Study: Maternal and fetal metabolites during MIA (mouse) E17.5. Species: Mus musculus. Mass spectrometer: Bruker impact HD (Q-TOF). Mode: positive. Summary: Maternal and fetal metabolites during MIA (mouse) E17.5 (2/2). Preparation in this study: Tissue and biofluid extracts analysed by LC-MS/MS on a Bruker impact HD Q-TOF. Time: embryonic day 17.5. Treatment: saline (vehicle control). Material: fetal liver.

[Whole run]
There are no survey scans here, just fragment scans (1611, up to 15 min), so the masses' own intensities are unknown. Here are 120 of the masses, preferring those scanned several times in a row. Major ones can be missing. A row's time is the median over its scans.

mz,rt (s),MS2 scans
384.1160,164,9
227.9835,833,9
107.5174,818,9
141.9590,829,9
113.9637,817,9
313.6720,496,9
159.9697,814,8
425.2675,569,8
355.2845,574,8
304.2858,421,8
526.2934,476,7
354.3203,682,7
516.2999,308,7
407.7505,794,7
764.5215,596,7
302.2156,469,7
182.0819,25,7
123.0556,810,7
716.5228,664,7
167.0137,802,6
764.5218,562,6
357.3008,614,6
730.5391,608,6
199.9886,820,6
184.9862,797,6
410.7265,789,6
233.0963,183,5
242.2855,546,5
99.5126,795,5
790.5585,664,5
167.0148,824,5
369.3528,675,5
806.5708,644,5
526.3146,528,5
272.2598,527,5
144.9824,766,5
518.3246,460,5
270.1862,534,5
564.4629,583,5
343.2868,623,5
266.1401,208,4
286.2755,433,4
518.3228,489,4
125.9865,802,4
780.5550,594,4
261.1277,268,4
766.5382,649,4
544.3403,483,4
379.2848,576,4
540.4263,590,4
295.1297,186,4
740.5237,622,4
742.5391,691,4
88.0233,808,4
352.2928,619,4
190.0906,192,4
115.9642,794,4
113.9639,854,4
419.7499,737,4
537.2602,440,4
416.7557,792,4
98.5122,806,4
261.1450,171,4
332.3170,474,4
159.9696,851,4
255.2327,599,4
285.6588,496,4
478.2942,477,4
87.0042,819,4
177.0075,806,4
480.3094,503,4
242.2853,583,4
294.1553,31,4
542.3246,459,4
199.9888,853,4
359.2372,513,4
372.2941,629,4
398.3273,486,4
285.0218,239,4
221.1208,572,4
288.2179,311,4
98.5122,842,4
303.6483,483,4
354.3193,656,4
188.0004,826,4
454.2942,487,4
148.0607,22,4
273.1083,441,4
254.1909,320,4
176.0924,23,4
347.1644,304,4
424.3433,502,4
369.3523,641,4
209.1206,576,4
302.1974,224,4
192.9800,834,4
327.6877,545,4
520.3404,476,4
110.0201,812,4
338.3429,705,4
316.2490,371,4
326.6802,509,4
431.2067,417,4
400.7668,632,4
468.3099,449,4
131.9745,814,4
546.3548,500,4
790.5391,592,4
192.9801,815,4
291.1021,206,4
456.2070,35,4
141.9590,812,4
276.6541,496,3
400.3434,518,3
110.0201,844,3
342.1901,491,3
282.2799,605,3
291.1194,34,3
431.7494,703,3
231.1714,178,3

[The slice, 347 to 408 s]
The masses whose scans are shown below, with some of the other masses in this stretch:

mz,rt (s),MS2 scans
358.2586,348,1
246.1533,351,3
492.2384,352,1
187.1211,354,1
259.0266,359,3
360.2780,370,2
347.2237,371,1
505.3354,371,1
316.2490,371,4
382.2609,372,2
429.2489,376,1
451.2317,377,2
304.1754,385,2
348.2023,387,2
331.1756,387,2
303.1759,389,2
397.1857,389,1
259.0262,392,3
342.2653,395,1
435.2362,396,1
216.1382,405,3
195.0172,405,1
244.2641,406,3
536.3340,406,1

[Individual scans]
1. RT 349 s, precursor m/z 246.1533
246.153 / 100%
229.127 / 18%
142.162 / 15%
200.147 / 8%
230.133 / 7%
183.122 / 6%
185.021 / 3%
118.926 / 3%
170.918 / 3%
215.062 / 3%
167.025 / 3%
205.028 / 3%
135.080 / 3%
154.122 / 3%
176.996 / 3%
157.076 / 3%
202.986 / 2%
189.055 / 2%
Mass differences fit NH3 to 229.127, CH2O2 to 200.147. Ion formula probably C12H24NO2S+. This scan alone may not settle the call.

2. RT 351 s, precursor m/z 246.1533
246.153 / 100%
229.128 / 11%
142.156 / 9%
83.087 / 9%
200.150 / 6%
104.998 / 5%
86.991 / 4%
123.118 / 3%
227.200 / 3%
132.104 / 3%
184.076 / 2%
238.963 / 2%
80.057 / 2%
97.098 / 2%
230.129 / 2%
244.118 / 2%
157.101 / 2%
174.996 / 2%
Ion formula probably C12H24NO2S+. This scan alone may not settle the call.

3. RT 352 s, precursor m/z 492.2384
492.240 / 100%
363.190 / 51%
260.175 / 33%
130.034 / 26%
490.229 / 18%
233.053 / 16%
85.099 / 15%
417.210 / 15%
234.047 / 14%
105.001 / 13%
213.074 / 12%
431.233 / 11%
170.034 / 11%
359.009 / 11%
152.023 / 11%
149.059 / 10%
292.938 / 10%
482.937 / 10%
Likely formula C21H37N3O8S ([M+H]+, ion C21H38N3O8S+). Confidence 0.85. Class: Carboxylic acids and derivatives. This scan alone may not settle the call.

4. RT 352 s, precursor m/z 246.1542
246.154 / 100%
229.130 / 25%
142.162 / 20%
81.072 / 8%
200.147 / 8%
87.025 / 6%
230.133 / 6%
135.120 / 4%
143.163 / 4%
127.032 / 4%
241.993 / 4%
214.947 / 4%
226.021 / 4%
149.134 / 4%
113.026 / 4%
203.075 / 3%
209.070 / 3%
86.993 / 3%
Ion formula probably C12H24NO2S+. This scan alone may not settle the call.

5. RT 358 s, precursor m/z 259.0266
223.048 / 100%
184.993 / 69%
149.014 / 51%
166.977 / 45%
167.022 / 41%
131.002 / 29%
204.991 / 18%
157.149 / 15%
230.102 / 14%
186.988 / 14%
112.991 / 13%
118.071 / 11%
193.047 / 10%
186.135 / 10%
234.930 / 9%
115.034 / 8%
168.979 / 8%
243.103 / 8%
Reads as metal adduct ion. Confidence 0.63.

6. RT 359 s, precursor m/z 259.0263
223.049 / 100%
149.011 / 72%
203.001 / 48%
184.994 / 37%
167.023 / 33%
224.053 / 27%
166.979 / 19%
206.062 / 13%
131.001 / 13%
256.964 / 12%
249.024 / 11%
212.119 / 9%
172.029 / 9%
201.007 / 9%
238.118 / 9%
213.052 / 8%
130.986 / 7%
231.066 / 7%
Reads as metal adduct ion. Confidence 0.63.

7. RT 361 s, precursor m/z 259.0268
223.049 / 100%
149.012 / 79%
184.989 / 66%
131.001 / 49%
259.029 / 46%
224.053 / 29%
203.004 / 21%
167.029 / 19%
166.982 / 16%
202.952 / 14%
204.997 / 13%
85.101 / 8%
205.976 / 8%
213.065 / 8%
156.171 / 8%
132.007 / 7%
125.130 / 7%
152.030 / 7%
Probably not a sample metabolite as such: iron adduct ion, FeC9H15O5+. Confidence 0.80.

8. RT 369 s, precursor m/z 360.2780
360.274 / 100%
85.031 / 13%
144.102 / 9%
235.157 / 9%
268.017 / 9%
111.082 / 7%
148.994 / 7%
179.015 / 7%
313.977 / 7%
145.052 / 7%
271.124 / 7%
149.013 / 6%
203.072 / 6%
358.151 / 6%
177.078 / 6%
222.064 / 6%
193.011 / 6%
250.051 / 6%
Ion formula probably C19H38NO5+. This scan alone may not settle the call.

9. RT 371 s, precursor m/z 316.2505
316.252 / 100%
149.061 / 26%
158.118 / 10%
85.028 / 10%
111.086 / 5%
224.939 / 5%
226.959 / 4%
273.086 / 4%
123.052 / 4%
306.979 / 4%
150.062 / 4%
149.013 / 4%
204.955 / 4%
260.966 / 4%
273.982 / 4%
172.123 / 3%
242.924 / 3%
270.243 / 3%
Tentative formulas, best first: C17H34NO4+ 0.30. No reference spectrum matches.

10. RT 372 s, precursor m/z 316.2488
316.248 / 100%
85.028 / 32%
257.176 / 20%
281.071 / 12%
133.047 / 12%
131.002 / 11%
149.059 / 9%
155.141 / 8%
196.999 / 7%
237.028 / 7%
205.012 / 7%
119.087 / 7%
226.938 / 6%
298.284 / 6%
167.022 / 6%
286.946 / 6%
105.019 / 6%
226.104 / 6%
Mass differences fit C3H9N to 257.176. Ion formula probably C17H34NO4+.

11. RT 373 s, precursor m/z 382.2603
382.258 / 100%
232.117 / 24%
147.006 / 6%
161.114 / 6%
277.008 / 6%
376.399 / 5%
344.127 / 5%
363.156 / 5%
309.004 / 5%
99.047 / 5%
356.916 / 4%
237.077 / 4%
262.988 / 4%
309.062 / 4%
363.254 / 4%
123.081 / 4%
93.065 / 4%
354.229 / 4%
Mass differences fit C2H4 to 354.229. Ion formula probably C21H36NO5+. This scan alone may not settle the call.

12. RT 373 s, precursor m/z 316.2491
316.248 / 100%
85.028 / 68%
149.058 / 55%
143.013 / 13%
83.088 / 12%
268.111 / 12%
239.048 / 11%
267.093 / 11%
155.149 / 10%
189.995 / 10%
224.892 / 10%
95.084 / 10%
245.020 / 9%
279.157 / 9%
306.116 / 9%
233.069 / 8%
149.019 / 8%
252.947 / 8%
Ion formula probably C17H34NO4+.

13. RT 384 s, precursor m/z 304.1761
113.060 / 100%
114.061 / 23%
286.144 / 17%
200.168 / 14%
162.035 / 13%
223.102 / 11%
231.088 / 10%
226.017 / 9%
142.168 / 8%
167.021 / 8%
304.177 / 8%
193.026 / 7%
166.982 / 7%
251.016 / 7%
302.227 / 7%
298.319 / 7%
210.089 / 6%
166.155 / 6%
Ion formula probably C14H26NO6+. Confidence 0.58.

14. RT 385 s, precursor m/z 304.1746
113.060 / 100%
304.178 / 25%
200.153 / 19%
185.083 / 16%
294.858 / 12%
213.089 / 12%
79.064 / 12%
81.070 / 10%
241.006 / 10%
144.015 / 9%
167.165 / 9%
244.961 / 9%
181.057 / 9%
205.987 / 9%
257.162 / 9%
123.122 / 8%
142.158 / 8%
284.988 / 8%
[M+NH4]+ of C14H22O6; best candidate, uncertain: C=C(C)C(=O)OCCOCCOCCOC(=O)C(=C)C. This scan alone may not settle the call. Confidence 0.57.
Chance of each structure for C14H22O6 [M+NH4]+:
  C=C(C)C(=O)OCCOCCOCCOC(=O)C(=C)C: 57%
  something else: 43%

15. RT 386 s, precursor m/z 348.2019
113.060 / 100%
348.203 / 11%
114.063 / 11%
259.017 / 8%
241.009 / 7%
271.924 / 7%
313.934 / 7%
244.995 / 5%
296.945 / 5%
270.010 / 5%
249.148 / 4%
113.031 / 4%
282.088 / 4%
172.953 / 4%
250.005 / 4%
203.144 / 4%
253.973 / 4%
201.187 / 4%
Ion formula probably C16H30NO7+. Confidence 0.58.
Chance of each structure for C16H26O7 [M+NH4]+:
  Tetraethylene glycol dimethacrylate, C=C(C)C(=O)OCCOCCOCCOCCOC(=O)C(=C)C: 38%
  something else: 62%

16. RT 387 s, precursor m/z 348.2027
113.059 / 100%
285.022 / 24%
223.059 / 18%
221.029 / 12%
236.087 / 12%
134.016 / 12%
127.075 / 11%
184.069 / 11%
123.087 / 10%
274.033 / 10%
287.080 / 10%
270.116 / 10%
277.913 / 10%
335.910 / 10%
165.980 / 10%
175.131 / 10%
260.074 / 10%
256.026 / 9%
Ion formula probably C16H30NO7+. Confidence 0.53.
Chance of each structure for C16H26O7 [M+NH4]+:
  Tetraethylene glycol dimethacrylate, C=C(C)C(=O)OCCOCCOCCOCCOC(=O)C(=C)C: 38%
  something else: 62%

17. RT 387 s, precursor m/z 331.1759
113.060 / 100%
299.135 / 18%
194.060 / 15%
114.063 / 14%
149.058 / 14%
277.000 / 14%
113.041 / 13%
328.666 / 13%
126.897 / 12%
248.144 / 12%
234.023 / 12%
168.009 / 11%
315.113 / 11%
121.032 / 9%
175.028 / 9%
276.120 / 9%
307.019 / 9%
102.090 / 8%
Ion formula probably C16H27O7+. Much of the strong signal is not assigned to this ion.

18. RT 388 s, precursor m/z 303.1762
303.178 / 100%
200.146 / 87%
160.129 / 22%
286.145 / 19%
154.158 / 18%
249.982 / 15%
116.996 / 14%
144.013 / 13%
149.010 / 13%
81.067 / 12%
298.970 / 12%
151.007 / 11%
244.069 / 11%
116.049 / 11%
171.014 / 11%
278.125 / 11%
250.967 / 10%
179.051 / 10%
Fragments with one fitting formula: 154.158 C10H20N+. Formula: undetermined. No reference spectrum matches.

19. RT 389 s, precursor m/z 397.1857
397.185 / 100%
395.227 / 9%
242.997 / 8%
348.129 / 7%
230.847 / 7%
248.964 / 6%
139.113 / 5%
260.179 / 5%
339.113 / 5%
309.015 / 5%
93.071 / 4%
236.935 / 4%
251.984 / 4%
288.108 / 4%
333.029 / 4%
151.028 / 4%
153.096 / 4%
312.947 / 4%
Fragments with one fitting formula: 139.113 C9H15O+, 93.071 C7H9+. Formula: undetermined. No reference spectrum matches.

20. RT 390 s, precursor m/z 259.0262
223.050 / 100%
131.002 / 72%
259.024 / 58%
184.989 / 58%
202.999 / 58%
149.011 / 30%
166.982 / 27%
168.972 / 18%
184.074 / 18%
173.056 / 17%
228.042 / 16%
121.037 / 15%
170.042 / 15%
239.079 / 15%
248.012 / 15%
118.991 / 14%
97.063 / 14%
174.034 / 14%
Probably not a sample metabolite as such: iron adduct ion, FeC9H15O5+. This scan alone may not settle the call. Confidence 0.78.

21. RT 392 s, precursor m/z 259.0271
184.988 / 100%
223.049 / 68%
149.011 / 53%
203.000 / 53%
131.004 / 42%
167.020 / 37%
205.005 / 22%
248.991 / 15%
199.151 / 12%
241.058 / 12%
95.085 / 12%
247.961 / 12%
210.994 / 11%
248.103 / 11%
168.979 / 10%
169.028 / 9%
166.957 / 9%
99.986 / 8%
Reads as metal adduct ion. Confidence 0.63.

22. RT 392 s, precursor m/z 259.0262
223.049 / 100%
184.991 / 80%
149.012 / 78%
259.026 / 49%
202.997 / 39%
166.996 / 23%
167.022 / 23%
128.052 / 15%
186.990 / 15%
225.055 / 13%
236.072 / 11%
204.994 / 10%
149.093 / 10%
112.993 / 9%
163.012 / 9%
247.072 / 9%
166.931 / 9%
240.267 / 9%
Probably not a sample metabolite as such: iron adduct ion, FeC9H15O5+. This scan alone may not settle the call. Confidence 0.78.

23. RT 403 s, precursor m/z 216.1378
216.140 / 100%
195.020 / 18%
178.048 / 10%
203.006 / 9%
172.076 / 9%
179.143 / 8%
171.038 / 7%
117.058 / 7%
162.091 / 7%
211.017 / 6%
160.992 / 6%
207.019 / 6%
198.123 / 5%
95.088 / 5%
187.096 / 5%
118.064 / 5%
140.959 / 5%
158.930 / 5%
Ion formula probably C14H18NO+. This scan alone may not settle the call.

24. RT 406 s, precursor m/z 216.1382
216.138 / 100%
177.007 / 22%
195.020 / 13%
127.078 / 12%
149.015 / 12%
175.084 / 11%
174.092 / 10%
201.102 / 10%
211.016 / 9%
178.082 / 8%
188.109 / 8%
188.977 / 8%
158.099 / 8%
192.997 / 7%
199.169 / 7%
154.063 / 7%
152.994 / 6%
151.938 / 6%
Mass differences fit C3H6 to 174.092. Ion formula probably C14H18NO+. This scan alone may not settle the call.

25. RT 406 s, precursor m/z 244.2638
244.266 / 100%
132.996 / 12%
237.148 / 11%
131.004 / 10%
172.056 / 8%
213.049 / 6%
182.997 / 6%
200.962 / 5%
Ion formula probably C15H34NO+.

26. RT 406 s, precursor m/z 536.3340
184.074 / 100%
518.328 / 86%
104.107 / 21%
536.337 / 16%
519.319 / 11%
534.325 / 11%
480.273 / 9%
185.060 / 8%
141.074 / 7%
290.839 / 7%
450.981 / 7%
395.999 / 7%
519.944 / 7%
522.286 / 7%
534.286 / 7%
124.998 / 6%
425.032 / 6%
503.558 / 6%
A weak lead: PC 18:1, C26H50NO8P, [M+H]+. Confidence 0.58.

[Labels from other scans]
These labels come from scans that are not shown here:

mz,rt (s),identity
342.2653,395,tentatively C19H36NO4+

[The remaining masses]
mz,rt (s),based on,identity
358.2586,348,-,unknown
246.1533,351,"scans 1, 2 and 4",tentatively C12H24NO2S+
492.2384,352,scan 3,probably C21H37N3O8S [M+H]+
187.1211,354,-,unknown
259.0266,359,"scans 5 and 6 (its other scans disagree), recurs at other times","probably a metal adduct ion (perhaps background, or a peak's tail)"
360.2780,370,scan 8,tentatively C19H38NO5+
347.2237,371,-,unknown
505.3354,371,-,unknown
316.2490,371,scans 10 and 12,tentatively C17H34NO4+
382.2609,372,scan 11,tentatively C21H36NO5+
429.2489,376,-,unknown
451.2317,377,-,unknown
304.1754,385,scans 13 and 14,"tentatively C=C(C)C(=O)OCCOCCOCCOC(=O)C(=C)C, C14H22O6 [M+NH4]+, usually a lab contaminant"
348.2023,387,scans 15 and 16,tentatively C16H30NO7+
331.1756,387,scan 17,tentatively C16H27O7+ (the spectrum may be mixed)
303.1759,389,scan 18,unknown
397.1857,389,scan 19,unknown
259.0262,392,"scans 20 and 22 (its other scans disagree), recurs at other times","probably an iron adduct ion (perhaps background, or a peak's tail)"
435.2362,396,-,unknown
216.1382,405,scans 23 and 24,tentatively C14H18NO+
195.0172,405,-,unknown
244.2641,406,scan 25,tentatively C15H34NO+
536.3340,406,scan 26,"tentatively PC 18:1, C26H50NO8P [M+H]+"